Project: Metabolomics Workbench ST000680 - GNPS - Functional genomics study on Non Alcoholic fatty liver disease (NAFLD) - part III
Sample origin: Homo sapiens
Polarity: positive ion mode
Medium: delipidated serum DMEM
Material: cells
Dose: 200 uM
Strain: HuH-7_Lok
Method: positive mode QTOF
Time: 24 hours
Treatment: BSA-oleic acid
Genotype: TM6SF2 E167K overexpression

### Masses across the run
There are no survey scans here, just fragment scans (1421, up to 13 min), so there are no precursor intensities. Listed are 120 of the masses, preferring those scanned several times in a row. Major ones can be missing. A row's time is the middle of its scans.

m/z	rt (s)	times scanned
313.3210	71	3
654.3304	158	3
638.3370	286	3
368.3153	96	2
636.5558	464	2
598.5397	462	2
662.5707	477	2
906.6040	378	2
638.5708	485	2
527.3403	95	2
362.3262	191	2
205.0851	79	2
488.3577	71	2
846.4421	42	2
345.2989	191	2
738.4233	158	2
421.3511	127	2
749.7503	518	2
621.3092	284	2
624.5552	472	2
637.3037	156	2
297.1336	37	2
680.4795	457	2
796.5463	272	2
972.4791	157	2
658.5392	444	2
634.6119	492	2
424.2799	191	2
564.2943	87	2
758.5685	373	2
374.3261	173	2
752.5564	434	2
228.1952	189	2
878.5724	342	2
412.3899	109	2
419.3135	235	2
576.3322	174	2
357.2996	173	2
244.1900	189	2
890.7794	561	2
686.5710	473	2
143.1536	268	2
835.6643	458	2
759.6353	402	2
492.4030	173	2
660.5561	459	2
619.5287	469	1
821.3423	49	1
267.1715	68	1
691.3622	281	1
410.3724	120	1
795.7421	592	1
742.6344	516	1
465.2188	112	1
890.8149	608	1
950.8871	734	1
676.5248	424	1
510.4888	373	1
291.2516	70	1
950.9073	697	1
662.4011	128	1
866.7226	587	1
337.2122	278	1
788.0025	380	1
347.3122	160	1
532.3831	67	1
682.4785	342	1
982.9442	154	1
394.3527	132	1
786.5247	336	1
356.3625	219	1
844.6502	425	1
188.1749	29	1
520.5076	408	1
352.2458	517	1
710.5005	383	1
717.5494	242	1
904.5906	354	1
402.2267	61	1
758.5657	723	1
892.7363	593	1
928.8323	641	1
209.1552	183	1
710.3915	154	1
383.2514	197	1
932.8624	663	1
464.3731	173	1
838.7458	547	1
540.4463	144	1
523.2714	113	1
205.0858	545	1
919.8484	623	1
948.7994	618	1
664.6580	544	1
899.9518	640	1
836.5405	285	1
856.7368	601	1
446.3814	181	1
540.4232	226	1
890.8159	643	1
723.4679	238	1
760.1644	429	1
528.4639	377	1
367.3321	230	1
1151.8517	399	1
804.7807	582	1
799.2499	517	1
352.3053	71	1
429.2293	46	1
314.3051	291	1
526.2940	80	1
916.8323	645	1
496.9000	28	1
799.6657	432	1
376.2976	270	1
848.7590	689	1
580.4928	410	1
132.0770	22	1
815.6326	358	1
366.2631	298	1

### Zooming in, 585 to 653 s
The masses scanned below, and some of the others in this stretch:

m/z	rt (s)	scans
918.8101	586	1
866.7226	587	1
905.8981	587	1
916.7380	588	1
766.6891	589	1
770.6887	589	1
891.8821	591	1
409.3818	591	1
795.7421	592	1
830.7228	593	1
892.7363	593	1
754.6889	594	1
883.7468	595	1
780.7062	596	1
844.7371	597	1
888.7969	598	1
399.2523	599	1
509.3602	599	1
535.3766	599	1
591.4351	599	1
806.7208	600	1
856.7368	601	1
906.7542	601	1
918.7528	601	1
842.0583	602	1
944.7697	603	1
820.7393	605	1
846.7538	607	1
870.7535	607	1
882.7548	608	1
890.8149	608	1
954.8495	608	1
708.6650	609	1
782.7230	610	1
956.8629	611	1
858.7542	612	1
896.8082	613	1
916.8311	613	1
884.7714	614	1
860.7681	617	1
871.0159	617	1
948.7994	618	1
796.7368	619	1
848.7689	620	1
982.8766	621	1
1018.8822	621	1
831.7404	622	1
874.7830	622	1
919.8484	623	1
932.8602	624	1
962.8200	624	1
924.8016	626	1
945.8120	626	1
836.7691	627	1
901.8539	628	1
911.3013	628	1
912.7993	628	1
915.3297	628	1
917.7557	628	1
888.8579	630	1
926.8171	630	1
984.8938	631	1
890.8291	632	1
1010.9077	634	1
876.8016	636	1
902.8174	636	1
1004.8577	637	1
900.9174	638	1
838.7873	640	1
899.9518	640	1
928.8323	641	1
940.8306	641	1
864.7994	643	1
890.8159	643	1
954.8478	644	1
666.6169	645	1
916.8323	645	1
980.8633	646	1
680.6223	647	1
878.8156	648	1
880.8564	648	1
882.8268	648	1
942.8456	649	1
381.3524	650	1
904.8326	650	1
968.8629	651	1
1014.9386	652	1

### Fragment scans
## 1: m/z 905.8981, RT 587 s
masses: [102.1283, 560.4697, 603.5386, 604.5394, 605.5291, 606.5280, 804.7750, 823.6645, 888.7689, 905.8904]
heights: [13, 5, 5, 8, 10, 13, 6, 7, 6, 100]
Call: Fragments with one fitting formula: 102.1283 C6H16N+. No confident formula. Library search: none.

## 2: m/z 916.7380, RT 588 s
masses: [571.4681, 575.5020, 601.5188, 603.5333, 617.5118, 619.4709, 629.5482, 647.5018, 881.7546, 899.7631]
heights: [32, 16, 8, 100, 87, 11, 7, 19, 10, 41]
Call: Lipid: TG 56:10 (C59H94O6, [M+NH4]+).
Peak assignments: m/z 571.4681 C37H63O4+; m/z 575.5020 C37H67O4+; m/z 601.5188 C39H69O4+; m/z 603.5333 C39H71O4+; m/z 617.5118 C39H69O5+; m/z 619.4709 C41H63O4+; m/z 629.5482 C41H73O4+; m/z 647.5018 C43H67O4+

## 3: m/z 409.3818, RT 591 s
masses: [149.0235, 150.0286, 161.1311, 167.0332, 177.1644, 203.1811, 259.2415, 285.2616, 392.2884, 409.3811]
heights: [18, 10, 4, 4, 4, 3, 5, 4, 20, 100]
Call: Tentative composition C30H49+. The call may need more than this one scan.

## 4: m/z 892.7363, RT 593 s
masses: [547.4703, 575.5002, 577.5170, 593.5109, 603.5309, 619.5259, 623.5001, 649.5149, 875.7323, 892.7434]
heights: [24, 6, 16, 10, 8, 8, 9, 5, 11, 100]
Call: Composition C57H98NO6+; not identified further. Confidence 0.98. Class: Glycerolipids.
Peak assignments: m/z 547.4703 C35H63O4+; m/z 575.5002 C37H67O4+; m/z 577.5170 C37H69O4+; m/z 593.5109 C37H69O5+; m/z 603.5309 C39H71O4+; m/z 619.5259 C39H71O5+; m/z 623.5001 C41H67O4+; m/z 649.5149 C43H69O4+; m/z 875.7323 C57H97NO5+•; m/z 892.7434 C57H98NO6+ (precursor)

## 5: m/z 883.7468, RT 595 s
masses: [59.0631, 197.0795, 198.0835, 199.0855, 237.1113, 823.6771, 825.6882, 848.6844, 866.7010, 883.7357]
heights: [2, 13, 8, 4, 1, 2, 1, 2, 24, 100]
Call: Tentative composition C55H99N2O6+. Another ion of the same compound would help confirm this.

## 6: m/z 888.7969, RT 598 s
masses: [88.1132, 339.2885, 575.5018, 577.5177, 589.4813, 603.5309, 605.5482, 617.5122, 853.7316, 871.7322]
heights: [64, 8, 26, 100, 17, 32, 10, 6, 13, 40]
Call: Composition C56H106NO6+; not identified further. Confidence 0.91.
Peak assignments: m/z 339.2885 C21H39O3+; m/z 575.5018 C37H67O4+; m/z 577.5177 C37H69O4+; m/z 589.4813 C37H65O5+; m/z 603.5309 C39H71O4+; m/z 605.5482 C39H73O4+; m/z 617.5122 C39H69O5+

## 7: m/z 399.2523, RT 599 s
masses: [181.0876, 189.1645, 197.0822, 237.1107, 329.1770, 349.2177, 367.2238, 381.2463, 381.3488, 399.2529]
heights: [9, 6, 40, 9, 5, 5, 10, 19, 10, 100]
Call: Composition C25H35O4+; not identified further. This scan alone may not settle the call.

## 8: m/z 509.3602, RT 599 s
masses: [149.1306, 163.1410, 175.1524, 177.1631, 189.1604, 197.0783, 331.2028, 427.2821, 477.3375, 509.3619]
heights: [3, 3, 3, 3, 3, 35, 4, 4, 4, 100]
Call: Tentative composition C31H50NaO4+. Confidence 0.54.
Peak assignments: m/z 177.1631 C13H21+; m/z 197.0783 C8H14NaO4+; m/z 509.3619 C31H50NaO4+ (precursor)

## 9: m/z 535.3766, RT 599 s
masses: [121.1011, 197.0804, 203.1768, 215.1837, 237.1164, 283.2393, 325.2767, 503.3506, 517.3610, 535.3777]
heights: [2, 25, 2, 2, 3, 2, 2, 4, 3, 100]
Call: Neutral losses: CH4O to 503.3506. Fragments with one fitting formula: 121.1011 C9H13+. No confident formula. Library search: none.

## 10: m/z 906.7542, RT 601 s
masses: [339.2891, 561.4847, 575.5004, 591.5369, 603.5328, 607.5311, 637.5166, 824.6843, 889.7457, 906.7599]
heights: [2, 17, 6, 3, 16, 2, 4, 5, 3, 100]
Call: Lipid: TG 55:8 (C58H96O6, [M+NH4]+).
Peak assignments: m/z 339.2891 C21H39O3+; m/z 561.4847 C36H65O4+; m/z 575.5004 C37H67O4+; m/z 603.5328 C39H71O4+; m/z 607.5311 C38H71O5+; m/z 637.5166 C42H69O4+; m/z 824.6843 C53H92O6+•; m/z 889.7457 C58H99NO5+•; m/z 906.7599 C58H100NO6+ (precursor)

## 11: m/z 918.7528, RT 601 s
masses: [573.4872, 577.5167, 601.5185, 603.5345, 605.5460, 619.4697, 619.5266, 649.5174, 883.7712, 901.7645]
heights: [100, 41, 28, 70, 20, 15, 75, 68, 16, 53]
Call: [M+NH4]+ of TG 56:9, C59H96O6 (rule-based lipid annotation).
Peak assignments: m/z 573.4872 C37H65O4+; m/z 577.5167 C37H69O4+; m/z 601.5185 C39H69O4+; m/z 603.5345 C39H71O4+; m/z 605.5460 C39H73O4+; m/z 619.4697 C41H63O4+; m/z 619.5266 C39H71O5+; m/z 649.5174 C43H69O4+

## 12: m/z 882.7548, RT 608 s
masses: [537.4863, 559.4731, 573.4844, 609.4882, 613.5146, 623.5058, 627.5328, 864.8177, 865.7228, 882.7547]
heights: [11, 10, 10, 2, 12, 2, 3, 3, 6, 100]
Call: Level 3: TG 53:6 | C56H96O6 | [M+NH4]+.
Peak assignments: m/z 537.4863 C34H65O4+; m/z 559.4731 C36H63O4+; m/z 573.4844 C37H65O4+; m/z 609.4882 C40H65O4+; m/z 613.5146 C40H69O4+; m/z 623.5058 C41H67O4+; m/z 627.5328 C41H71O4+; m/z 865.7228 C56H97O6+ loss of NH3; m/z 882.7547 C56H100NO6+ (precursor)

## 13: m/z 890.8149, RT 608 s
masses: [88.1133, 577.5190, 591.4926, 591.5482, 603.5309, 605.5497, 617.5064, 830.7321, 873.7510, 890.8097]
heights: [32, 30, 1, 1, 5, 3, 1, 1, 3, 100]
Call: Composition C56H108NO6+; not identified further. Confidence 0.95. Class: Glycerolipids. This scan alone may not settle the call.
Peak assignments: m/z 577.5190 C37H69O4+; m/z 603.5309 C39H71O4+; m/z 605.5497 C39H73O4+; m/z 890.8097 C56H108NO6+ (precursor)

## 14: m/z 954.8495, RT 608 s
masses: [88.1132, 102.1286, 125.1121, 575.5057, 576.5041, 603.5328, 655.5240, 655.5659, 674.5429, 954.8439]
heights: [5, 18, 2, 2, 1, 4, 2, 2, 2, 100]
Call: Composition C61H112NO6+; not identified further. Confidence 0.99. Class: Glycerolipids.
Peak assignments: m/z 575.5057 C37H67O4+; m/z 603.5328 C39H71O4+; m/z 655.5659 C43H75O4+; m/z 954.8439 C61H112NO6+ (precursor)

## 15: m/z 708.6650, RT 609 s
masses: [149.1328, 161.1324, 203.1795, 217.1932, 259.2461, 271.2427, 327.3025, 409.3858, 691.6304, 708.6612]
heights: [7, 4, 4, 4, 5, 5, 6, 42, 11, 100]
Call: Likely formula C48H82O2 ([M+NH4]+, ion C48H86NO2+).

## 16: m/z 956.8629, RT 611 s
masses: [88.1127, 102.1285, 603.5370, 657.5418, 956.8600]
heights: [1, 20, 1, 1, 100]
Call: Tentative composition C61H114NO6+. Confidence 0.84. Class: Glycerolipids.
Peak assignments: m/z 603.5370 C39H71O4+; m/z 956.8600 C61H114NO6+ (precursor)

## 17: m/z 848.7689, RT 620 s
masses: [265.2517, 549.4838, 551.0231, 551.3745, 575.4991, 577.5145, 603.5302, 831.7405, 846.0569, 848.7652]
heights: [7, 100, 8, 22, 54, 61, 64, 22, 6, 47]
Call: triacylglycerol; TG 50:2; C53H98O6; [M+NH4]+.
Peak assignments: m/z 265.2517 C18H33O+; m/z 549.4838 C35H65O4+; m/z 575.4991 C37H67O4+; m/z 603.5302 C39H71O4+; m/z 831.7405 C53H99O6+ loss of NH3; m/z 848.7652 C53H102NO6+ (precursor)

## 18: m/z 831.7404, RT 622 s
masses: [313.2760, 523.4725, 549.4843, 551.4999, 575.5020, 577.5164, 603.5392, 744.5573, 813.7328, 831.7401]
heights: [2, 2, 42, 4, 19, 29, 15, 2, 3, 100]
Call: Comes out with scan 17, and together they fit one molecule, C53H98O6, as [M+NH4]+ there and [M+H]+ here. The ion is then C53H99O6+.
Peak assignments: m/z 523.4725 C33H63O4+; m/z 549.4843 C35H65O4+; m/z 551.4999 C35H67O4+; m/z 575.5020 C37H67O4+; m/z 577.5164 C37H69O4+; m/z 813.7328 C53H97O5+ loss of H2O; m/z 831.7401 C53H99O6+ (precursor)

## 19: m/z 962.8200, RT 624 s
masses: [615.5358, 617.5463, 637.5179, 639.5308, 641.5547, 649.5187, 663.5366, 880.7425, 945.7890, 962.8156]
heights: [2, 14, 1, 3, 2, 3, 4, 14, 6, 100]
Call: Composition C62H108NO6+; not identified further. Confidence 0.96. Class: Glycerolipids.
Peak assignments: m/z 615.5358 C40H71O4+; m/z 617.5463 C40H73O4+; m/z 637.5179 C42H69O4+; m/z 639.5308 C42H71O4+; m/z 649.5187 C43H69O4+; m/z 663.5366 C44H71O4+; m/z 880.7425 C56H98NO6+ loss of C6H10; m/z 945.7890 C62H105O6+ loss of NH3; m/z 962.8156 C62H108NO6+ (precursor)

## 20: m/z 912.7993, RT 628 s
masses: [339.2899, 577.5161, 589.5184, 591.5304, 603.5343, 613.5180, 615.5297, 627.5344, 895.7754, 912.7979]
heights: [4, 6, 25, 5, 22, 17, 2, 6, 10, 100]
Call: [M+NH4]+ of TG 55:5, C58H102O6 (rule-based lipid annotation).
Peak assignments: m/z 339.2899 C21H39O3+; m/z 577.5161 C37H69O4+; m/z 589.5184 C38H69O4+; m/z 591.5304 C38H71O4+; m/z 603.5343 C39H71O4+; m/z 613.5180 C40H69O4+; m/z 627.5344 C41H71O4+; m/z 895.7754 C58H103O6+ loss of NH3; m/z 912.7979 C58H106NO6+ (precursor)

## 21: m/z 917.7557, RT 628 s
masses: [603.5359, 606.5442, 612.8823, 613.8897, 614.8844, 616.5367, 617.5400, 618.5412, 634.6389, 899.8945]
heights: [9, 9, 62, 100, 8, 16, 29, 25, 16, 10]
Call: Appears at about the same time as scan 20, and the two masses fit one molecule, C58H102O6, as [M+NH4]+ there and [M+Na]+ here. So this ion is probably C58H102NaO6+.

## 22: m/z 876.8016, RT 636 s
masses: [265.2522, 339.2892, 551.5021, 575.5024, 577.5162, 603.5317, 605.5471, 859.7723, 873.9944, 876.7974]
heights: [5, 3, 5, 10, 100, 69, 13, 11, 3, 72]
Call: triacylglycerol; TG 52:2; C55H102O6; [M+NH4]+.
Peak assignments: m/z 265.2522 C18H33O+; m/z 551.5021 C35H67O4+; m/z 575.5024 C37H67O4+; m/z 577.5162 C37H69O4+; m/z 603.5317 C39H71O4+; m/z 605.5471 C39H73O4+; m/z 859.7723 C55H103O6+ loss of NH3; m/z 876.7974 C55H106NO6+ (precursor)

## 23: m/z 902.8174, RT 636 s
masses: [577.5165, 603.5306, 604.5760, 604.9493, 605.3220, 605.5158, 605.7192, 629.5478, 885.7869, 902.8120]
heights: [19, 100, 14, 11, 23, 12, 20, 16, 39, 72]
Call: Lipid: TG 54:3 (C57H104O6, [M+NH4]+).
Peak assignments: m/z 577.5165 C37H69O4+; m/z 603.5306 C39H71O4+; m/z 605.5158 C38H69O5+; m/z 629.5478 C41H73O4+; m/z 885.7869 C57H105O6+ loss of NH3; m/z 902.8120 C57H108NO6+ (precursor)

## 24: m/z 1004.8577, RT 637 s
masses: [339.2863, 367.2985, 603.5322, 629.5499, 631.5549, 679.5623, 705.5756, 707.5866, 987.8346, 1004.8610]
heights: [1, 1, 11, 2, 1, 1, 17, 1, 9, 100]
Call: Level 3: TG 62:8 | C65H110O6 | [M+NH4]+.
Peak assignments: m/z 367.2985 C26H39O+; m/z 603.5322 C39H71O4+; m/z 629.5499 C41H73O4+; m/z 679.5623 C45H75O4+; m/z 987.8346 C65H111O6+ loss of NH3; m/z 1004.8610 C65H114NO6+ (precursor)

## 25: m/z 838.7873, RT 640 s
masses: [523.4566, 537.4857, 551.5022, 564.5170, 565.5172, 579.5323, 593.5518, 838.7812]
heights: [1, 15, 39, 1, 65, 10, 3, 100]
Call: triacylglycerol; TG 49:0; C52H100O6; [M+NH4]+.
Peak assignments: m/z 537.4857 C34H65O4+; m/z 551.5022 C35H67O4+; m/z 565.5172 C36H69O4+; m/z 579.5323 C37H71O4+; m/z 593.5518 C38H73O4+; m/z 838.7812 C52H104NO6+ (precursor)

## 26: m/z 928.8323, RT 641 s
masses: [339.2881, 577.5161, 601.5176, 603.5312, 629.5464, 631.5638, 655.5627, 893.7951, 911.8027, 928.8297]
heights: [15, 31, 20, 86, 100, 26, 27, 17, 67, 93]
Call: triacylglycerol; TG 56:4; C59H106O6; [M+NH4]+.
Peak assignments: m/z 339.2881 C21H39O3+; m/z 577.5161 C37H69O4+; m/z 601.5176 C39H69O4+; m/z 603.5312 C39H71O4+; m/z 629.5464 C41H73O4+; m/z 631.5638 C41H75O4+; m/z 655.5627 C43H75O4+; m/z 893.7951 C59H105O5+ loss of H2O + NH3; m/z 911.8027 C59H107O6+ loss of NH3; m/z 928.8297 C59H110NO6+ (precursor)

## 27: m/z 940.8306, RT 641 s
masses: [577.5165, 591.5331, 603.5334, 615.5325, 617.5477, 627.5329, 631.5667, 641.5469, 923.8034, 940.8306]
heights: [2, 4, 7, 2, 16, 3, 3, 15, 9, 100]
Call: Lipid: TG 57:5 (C60H106O6, [M+NH4]+).
Peak assignments: m/z 577.5165 C37H69O4+; m/z 591.5331 C38H71O4+; m/z 603.5334 C39H71O4+; m/z 615.5325 C40H71O4+; m/z 617.5477 C40H73O4+; m/z 627.5329 C41H71O4+; m/z 631.5667 C41H75O4+; m/z 641.5469 C42H73O4+; m/z 923.8034 C60H107O6+ loss of NH3; m/z 940.8306 C60H110NO6+ (precursor)

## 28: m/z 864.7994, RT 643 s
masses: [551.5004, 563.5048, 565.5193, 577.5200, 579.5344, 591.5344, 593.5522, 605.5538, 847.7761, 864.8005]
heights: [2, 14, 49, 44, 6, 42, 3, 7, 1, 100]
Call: triacylglycerol; TG 51:1; C54H102O6; [M+NH4]+.
Peak assignments: m/z 563.5048 C36H67O4+; m/z 565.5193 C36H69O4+; m/z 577.5200 C37H69O4+; m/z 579.5344 C37H71O4+; m/z 591.5344 C38H71O4+; m/z 593.5522 C38H73O4+; m/z 605.5538 C39H73O4+; m/z 864.8005 C54H106NO6+ (precursor)

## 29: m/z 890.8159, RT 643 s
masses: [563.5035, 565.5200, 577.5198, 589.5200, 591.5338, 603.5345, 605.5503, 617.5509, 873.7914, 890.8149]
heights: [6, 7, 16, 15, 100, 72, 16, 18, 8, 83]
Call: Level 3: TG 53:2 | C56H104O6 | [M+NH4]+.
Peak assignments: m/z 563.5035 C36H67O4+; m/z 565.5200 C36H69O4+; m/z 577.5198 C37H69O4+; m/z 589.5200 C38H69O4+; m/z 591.5338 C38H71O4+; m/z 603.5345 C39H71O4+; m/z 605.5503 C39H73O4+; m/z 617.5509 C40H73O4+; m/z 873.7914 C56H105O6+ loss of NH3; m/z 890.8149 C56H108NO6+ (precursor)

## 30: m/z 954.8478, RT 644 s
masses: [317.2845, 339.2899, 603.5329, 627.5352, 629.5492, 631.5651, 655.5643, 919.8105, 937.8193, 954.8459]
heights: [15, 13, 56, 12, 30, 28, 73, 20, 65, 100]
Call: triacylglycerol; TG 58:5; C61H108O6; [M+NH4]+.
Peak assignments: m/z 317.2845 C22H37O+; m/z 339.2899 C21H39O3+; m/z 603.5329 C39H71O4+; m/z 627.5352 C41H71O4+; m/z 629.5492 C41H73O4+; m/z 631.5651 C41H75O4+; m/z 655.5643 C43H75O4+; m/z 919.8105 C61H107O5+ loss of H2O + NH3; m/z 937.8193 C61H109O6+ loss of NH3; m/z 954.8459 C61H112NO6+ (precursor)

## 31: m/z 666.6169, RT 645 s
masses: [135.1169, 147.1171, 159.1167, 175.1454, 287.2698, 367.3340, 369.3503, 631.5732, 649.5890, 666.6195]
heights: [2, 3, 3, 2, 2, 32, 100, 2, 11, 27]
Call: Lipid: CE 18:2 (C45H76O2, [M+NH4]+).
Peak assignments: m/z 367.3340 C27H43+; m/z 369.3503 C27H45+; m/z 649.5890 C45H77O2+ loss of NH3; m/z 666.6195 C45H80NO2+ (precursor)

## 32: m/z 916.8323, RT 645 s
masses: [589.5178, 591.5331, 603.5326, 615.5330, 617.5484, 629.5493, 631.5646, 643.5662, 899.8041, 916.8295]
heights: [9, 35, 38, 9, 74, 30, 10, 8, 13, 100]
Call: [M+NH4]+ of TG 55:3, C58H106O6 (rule-based lipid annotation).
Peak assignments: m/z 589.5178 C38H69O4+; m/z 591.5331 C38H71O4+; m/z 603.5326 C39H71O4+; m/z 615.5330 C40H71O4+; m/z 617.5484 C40H73O4+; m/z 629.5493 C41H73O4+; m/z 631.5646 C41H75O4+; m/z 643.5662 C42H75O4+; m/z 899.8041 C58H107O6+ loss of NH3; m/z 916.8295 C58H110NO6+ (precursor)

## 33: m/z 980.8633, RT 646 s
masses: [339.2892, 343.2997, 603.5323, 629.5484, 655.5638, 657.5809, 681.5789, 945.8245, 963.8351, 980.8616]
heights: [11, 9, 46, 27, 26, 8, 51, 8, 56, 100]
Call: Lipid: TG 60:6 (C63H110O6, [M+NH4]+). Only the total of carbons and double bonds is known.
Peak assignments: m/z 339.2892 C21H39O3+; m/z 343.2997 C24H39O+; m/z 603.5323 C39H71O4+; m/z 629.5484 C41H73O4+; m/z 655.5638 C43H75O4+; m/z 657.5809 C43H77O4+; m/z 681.5789 C45H77O4+; m/z 945.8245 C63H109O5+ loss of H2O + NH3; m/z 963.8351 C63H111O6+ loss of NH3; m/z 980.8616 C63H114NO6+ (precursor)

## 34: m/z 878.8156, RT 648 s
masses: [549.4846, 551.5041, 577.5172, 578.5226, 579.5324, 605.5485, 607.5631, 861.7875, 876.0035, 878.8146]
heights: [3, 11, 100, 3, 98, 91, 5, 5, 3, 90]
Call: Level 3: TG 52:1 | C55H104O6 | [M+NH4]+.
Peak assignments: m/z 551.5041 C35H67O4+; m/z 577.5172 C37H69O4+; m/z 579.5324 C37H71O4+; m/z 605.5485 C39H73O4+; m/z 607.5631 C39H75O4+; m/z 861.7875 C55H105O6+ loss of NH3; m/z 878.8146 C55H108NO6+ (precursor)

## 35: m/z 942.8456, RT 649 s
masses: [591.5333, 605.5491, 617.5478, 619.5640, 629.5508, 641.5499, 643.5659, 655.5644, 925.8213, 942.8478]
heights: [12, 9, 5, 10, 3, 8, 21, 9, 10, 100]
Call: triacylglycerol; TG 57:4; C60H108O6; [M+NH4]+. Sum composition; the individual chains are not resolved.
Peak assignments: m/z 591.5333 C38H71O4+; m/z 605.5491 C39H73O4+; m/z 617.5478 C40H73O4+; m/z 619.5640 C40H75O4+; m/z 629.5508 C41H73O4+; m/z 641.5499 C42H73O4+; m/z 643.5659 C42H75O4+; m/z 655.5644 C43H75O4+; m/z 925.8213 C60H109O6+ loss of NH3; m/z 942.8478 C60H112NO6+ (precursor)

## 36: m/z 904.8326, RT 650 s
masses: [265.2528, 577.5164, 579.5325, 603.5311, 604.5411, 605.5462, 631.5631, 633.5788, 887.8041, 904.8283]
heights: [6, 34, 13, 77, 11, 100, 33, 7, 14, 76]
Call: triacylglycerol; TG 54:2; C57H106O6; [M+NH4]+.
Peak assignments: m/z 265.2528 C18H33O+; m/z 577.5164 C37H69O4+; m/z 579.5325 C37H71O4+; m/z 603.5311 C39H71O4+; m/z 604.5411 C39H72O4+•; m/z 605.5462 C39H73O4+; m/z 631.5631 C41H75O4+; m/z 633.5788 C41H77O4+; m/z 887.8041 C57H107O6+ loss of NH3; m/z 904.8283 C57H110NO6+ (precursor)

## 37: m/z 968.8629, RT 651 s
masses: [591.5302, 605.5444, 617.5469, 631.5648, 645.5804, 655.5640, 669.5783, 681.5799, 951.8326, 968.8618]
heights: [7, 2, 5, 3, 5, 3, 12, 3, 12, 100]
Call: Level 3: TG 59:5 | C62H110O6 | [M+NH4]+.
Peak assignments: m/z 617.5469 C40H73O4+; m/z 631.5648 C41H75O4+; m/z 645.5804 C42H77O4+; m/z 655.5640 C43H75O4+; m/z 669.5783 C44H77O4+; m/z 681.5799 C45H77O4+; m/z 951.8326 C62H111O6+ loss of NH3; m/z 968.8618 C62H114NO6+ (precursor)

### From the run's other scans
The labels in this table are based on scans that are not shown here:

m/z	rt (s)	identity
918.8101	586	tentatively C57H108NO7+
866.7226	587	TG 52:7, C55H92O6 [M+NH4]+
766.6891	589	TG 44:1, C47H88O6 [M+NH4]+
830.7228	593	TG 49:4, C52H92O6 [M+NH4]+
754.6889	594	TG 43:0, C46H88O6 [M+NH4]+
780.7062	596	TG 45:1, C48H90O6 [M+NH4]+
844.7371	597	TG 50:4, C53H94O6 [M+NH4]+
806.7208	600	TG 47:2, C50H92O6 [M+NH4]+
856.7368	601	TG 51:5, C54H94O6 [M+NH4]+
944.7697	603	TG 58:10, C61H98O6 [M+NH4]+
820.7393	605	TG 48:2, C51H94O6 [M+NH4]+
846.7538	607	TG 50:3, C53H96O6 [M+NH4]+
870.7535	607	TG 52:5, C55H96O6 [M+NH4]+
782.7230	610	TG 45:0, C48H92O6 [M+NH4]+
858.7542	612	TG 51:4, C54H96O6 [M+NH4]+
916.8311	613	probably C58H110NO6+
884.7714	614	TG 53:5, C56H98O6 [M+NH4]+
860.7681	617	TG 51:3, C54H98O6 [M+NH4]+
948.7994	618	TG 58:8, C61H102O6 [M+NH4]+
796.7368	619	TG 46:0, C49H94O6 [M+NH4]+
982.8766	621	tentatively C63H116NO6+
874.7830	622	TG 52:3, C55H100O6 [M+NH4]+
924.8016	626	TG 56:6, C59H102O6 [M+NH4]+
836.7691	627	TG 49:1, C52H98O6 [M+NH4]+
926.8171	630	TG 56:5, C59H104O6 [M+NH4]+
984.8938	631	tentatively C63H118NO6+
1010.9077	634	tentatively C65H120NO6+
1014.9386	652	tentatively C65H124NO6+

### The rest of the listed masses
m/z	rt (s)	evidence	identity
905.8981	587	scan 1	no label
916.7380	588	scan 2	TG 56:10, C59H94O6 [M+NH4]+
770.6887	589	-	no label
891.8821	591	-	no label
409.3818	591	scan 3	tentatively C30H49+
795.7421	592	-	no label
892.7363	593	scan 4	C57H98NO6+
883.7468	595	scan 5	tentatively C55H99N2O6+
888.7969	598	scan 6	C56H106NO6+
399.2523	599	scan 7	probably C25H35O4+
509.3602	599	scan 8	tentatively C31H50NaO4+
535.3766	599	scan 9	no label
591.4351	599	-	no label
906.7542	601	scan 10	TG 55:8, C58H96O6 [M+NH4]+
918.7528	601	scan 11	TG 56:9, C59H96O6 [M+NH4]+
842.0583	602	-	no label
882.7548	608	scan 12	TG 53:6, C56H96O6 [M+NH4]+
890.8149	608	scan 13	probably C56H108NO6+
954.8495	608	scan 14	C61H112NO6+
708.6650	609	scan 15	probably C48H82O2 [M+NH4]+
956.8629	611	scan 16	tentatively C61H114NO6+
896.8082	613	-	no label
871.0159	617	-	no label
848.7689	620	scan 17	TG 50:2, C53H98O6 [M+NH4]+
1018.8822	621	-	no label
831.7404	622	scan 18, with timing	probably [M+H]+ of the molecule that gives 848.7689 (TG 50:2)
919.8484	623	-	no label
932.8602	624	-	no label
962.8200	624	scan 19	C62H108NO6+
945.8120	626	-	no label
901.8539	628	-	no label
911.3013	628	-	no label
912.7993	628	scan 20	TG 55:5, C58H102O6 [M+NH4]+
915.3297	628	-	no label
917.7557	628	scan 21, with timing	probably [M+Na]+ of the molecule that gives 912.7993 (TG 55:5)
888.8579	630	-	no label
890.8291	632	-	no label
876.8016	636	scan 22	TG 52:2, C55H102O6 [M+NH4]+
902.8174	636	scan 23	TG 54:3, C57H104O6 [M+NH4]+
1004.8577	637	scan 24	TG 62:8, C65H110O6 [M+NH4]+
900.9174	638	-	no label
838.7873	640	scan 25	TG 49:0, C52H100O6 [M+NH4]+
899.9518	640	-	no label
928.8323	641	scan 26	TG 56:4, C59H106O6 [M+NH4]+
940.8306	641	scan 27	TG 57:5, C60H106O6 [M+NH4]+
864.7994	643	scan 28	TG 51:1, C54H102O6 [M+NH4]+
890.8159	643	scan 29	TG 53:2, C56H104O6 [M+NH4]+
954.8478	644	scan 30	TG 58:5, C61H108O6 [M+NH4]+
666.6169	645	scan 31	CE 18:2, C45H76O2 [M+NH4]+
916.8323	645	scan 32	TG 55:3, C58H106O6 [M+NH4]+
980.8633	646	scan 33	TG 60:6, C63H110O6 [M+NH4]+
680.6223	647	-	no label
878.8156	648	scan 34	TG 52:1, C55H104O6 [M+NH4]+
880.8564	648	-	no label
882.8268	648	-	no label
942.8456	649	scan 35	TG 57:4, C60H108O6 [M+NH4]+
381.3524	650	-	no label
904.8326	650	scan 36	TG 54:2, C57H106O6 [M+NH4]+
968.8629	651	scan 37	TG 59:5, C62H110O6 [M+NH4]+

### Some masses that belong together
- At 620 s, 2 masses probably come from one molecule, TG 50:2 (C53H98O6): 848.7689 [M+NH4]+ and 831.7404 [M+H]+.
- At 628 s, 2 masses probably come from one molecule, TG 55:5 (C58H102O6): 912.7993 [M+NH4]+ and 917.7557 [M+Na]+.